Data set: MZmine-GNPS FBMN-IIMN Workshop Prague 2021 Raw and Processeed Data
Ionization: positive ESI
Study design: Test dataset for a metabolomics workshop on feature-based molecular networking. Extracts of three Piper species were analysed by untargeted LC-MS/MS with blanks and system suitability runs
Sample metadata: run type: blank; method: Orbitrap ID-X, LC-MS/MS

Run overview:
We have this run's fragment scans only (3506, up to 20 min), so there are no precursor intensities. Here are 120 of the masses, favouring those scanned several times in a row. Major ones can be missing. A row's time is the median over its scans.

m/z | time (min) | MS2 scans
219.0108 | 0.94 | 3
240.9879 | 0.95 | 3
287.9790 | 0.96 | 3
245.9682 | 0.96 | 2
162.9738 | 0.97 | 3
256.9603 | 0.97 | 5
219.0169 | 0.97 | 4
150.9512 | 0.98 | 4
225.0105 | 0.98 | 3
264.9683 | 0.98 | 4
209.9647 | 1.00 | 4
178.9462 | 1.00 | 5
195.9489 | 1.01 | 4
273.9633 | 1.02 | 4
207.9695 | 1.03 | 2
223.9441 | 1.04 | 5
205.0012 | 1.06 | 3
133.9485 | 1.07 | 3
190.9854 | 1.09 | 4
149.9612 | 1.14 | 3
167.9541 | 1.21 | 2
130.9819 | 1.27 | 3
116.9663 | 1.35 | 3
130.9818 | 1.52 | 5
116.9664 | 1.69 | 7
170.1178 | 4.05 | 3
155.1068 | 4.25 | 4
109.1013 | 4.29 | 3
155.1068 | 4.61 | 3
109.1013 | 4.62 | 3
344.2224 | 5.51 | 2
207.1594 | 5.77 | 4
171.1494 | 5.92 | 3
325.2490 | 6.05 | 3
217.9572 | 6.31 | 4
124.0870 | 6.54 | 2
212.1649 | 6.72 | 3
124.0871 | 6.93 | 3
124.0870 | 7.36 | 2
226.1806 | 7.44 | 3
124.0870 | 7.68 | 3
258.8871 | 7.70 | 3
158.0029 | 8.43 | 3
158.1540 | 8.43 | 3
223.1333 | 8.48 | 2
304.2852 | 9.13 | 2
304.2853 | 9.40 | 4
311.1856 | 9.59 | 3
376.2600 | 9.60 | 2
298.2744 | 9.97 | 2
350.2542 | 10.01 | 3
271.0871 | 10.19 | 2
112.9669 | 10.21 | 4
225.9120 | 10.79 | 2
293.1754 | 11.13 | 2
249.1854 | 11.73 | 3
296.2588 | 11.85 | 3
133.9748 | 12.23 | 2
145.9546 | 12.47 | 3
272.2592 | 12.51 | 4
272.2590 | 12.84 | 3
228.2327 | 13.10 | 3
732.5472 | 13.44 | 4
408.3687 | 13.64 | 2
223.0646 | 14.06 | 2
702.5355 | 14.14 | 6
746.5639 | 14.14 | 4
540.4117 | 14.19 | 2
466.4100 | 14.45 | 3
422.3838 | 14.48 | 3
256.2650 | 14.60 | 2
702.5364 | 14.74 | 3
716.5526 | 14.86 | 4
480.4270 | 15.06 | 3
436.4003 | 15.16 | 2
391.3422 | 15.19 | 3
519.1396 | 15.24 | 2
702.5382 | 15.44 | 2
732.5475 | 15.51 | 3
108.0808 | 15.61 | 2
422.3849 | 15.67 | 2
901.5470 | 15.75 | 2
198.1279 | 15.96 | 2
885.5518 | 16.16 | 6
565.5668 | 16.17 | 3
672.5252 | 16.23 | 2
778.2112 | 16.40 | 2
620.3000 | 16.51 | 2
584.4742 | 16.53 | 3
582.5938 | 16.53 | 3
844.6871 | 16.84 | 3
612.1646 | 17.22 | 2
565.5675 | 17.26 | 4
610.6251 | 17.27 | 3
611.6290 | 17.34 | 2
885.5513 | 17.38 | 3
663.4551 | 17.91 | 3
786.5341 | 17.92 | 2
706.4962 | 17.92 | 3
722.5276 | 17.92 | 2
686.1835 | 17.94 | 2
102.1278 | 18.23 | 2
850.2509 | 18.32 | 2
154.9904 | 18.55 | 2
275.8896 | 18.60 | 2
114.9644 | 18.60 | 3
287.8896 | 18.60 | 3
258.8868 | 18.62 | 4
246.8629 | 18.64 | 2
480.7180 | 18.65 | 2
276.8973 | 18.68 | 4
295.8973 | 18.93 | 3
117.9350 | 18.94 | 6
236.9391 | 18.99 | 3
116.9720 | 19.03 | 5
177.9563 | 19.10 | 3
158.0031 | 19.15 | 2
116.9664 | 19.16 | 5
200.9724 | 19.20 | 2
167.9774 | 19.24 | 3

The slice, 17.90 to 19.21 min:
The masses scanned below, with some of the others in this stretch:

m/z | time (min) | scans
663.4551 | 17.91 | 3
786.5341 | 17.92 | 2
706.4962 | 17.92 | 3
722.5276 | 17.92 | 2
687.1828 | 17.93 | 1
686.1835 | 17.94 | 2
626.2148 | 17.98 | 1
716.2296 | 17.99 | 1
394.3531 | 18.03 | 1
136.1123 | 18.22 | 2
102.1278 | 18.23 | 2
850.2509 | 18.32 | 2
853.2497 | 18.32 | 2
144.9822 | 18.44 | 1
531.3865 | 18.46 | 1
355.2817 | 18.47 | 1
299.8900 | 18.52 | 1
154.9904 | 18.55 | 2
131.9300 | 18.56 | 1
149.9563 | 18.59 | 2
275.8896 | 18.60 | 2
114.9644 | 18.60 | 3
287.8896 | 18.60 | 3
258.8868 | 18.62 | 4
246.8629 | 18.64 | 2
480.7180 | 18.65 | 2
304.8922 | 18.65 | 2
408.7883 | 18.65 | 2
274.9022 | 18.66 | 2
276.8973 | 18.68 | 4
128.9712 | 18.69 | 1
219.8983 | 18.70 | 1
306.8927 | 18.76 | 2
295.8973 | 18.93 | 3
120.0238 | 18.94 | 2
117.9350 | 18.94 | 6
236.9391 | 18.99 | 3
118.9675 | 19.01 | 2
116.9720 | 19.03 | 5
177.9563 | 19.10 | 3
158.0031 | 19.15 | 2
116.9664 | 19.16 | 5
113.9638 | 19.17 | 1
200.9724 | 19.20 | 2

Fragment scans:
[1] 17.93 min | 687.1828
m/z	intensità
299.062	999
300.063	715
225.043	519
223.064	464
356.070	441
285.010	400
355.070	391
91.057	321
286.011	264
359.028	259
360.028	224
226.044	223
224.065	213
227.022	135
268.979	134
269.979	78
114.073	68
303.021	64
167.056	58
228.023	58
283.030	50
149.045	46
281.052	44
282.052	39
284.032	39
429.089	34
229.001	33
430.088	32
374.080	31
Likely siloxane background ion.

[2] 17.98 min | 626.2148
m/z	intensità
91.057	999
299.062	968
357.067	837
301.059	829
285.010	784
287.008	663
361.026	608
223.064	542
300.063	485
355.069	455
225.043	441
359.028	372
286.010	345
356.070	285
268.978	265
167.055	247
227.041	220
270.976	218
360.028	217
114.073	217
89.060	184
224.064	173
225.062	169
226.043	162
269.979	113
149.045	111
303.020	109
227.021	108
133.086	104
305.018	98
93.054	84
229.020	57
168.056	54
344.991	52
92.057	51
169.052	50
Likely siloxane background ion.

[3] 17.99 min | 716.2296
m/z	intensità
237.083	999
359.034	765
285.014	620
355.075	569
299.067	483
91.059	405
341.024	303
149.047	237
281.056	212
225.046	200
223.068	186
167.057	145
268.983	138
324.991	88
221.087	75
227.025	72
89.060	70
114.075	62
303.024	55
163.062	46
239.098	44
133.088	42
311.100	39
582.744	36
Likely siloxane background ion.

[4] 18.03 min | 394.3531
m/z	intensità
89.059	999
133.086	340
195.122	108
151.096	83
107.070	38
Ion C21H48NO5+, likely [M+NH4]+ of C21H44O5; structure open.
Assigned peaks:
  151.096 = C6H15O4+
  195.122 = C8H19O5+
Ranked candidates for C21H44O5 [M+NH4]+:
  2-[2-[2-(2-tridecoxyethoxy)ethoxy]ethoxy]ethanol, CCCCCCCCCCCCCOCCOCCOCCOCCO, p=13%
  2-[2-[2-(2-tridecan-7-yloxyethoxy)ethoxy]ethoxy]ethanol, CCCCCCC(CCCCCC)OCCOCCOCCOCCO, p=6%
  CCCCCCCCCCCC(C)OCCOCCOCCOCCO (in silico), p=4%
  none of these, p=77%

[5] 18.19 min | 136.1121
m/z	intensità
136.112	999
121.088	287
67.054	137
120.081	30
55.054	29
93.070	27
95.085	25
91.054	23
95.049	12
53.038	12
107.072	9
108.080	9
The ion is C9H14N+.
Assigned peaks:
  53.038 = C4H5+
  55.054 = C4H7+
  67.054 = C5H7+
  91.054 = C7H7+
  93.070 = C7H9+
  95.085 = C7H11+
  120.081 = C8H10N+
  121.088 = C8H11N+•
  136.112 = C9H14N+ precursor

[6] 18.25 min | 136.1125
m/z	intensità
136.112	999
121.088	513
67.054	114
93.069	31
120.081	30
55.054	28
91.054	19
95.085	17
The ion is C9H14N+.
Assigned peaks:
  55.054 = C4H7+
  67.054 = C5H7+
  93.069 = C7H9+
  120.081 = C8H10N+
  121.088 = C8H11N+•
  136.112 = C9H14N+ precursor

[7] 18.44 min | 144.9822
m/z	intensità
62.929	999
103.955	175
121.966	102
Likely inorganic or metal-containing ion.

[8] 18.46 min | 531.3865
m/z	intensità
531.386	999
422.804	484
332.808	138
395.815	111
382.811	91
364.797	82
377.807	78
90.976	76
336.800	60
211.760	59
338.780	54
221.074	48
Tentative composition C27H56NaO8+. Another ion of the same compound would help confirm this.

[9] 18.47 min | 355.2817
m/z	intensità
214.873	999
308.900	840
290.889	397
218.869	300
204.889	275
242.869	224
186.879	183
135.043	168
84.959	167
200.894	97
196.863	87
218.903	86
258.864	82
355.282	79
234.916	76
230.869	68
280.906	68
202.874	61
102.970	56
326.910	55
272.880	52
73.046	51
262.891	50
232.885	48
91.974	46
Likely siloxane background ion. This scan alone may not settle the call.

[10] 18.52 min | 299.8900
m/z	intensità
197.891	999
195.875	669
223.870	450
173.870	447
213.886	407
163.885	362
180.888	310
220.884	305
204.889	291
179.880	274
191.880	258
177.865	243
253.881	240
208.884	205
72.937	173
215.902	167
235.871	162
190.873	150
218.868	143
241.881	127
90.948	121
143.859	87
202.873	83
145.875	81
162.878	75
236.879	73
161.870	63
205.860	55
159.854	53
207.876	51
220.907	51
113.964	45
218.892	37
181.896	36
Likely inorganic or metal-containing ion.

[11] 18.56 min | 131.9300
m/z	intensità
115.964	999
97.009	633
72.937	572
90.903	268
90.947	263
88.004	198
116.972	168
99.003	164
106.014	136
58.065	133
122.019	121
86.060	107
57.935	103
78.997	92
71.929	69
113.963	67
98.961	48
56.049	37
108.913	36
Likely inorganic or metal-containing ion.

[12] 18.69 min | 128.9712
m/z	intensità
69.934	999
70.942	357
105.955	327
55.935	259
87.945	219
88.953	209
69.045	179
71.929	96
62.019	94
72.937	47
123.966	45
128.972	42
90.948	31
Likely inorganic or metal-containing ion.

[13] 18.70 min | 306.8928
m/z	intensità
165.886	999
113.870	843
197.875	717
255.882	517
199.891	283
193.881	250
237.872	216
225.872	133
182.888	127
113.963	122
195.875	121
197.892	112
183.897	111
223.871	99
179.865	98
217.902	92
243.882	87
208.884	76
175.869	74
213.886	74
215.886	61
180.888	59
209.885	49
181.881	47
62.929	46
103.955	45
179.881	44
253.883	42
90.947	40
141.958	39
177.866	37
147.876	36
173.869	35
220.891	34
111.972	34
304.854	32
Likely inorganic or metal-containing ion.

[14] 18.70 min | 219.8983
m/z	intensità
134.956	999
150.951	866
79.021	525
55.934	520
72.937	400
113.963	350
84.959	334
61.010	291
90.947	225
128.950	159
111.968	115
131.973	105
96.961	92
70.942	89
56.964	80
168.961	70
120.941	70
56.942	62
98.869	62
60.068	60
Likely inorganic or metal-containing ion.

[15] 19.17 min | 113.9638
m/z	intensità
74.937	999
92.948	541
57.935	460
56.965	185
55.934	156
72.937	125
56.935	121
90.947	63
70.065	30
Likely inorganic or metal-containing ion.

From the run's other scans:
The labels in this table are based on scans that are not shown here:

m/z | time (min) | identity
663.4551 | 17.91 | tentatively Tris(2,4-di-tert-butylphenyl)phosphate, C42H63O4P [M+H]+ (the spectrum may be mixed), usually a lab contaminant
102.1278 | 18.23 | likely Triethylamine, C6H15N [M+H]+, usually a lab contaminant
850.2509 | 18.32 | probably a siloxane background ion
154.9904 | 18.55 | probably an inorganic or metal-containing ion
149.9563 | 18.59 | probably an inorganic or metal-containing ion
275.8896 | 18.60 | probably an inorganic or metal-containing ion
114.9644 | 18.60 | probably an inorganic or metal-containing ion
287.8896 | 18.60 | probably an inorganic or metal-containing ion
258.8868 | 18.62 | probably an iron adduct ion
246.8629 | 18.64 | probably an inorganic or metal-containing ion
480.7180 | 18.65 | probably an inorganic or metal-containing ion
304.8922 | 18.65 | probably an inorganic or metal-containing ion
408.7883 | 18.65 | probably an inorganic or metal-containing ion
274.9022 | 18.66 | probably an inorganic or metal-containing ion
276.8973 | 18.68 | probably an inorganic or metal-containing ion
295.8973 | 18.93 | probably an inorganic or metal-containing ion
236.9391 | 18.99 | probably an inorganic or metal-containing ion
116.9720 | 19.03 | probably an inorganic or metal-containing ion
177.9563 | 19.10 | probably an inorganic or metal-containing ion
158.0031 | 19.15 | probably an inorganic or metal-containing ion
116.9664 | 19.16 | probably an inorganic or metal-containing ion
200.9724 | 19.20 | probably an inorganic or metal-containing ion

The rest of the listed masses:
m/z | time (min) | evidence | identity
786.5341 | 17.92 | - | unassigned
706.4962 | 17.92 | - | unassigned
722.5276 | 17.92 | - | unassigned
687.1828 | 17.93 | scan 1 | probably a siloxane background ion
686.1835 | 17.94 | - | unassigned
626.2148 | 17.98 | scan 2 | probably a siloxane background ion
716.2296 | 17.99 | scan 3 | probably a siloxane background ion
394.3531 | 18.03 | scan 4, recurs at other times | probably C21H44O5 [M+NH4]+ (perhaps background, or a peak's tail)
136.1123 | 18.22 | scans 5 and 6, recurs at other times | C9H14N+ (perhaps background, or a peak's tail)
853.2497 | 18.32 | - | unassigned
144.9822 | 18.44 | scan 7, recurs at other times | probably an inorganic or metal-containing ion (perhaps background, or a peak's tail)
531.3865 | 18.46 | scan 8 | tentatively C27H56NaO8+
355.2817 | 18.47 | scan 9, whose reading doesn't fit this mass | unassigned
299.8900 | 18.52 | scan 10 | probably an inorganic or metal-containing ion
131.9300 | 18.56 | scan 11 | probably an inorganic or metal-containing ion
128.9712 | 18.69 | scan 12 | probably an inorganic or metal-containing ion
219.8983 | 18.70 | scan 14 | probably an inorganic or metal-containing ion
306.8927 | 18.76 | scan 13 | probably an inorganic or metal-containing ion
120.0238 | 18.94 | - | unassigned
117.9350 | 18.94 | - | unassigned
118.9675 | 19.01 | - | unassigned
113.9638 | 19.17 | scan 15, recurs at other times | probably an inorganic or metal-containing ion (perhaps background, or a peak's tail)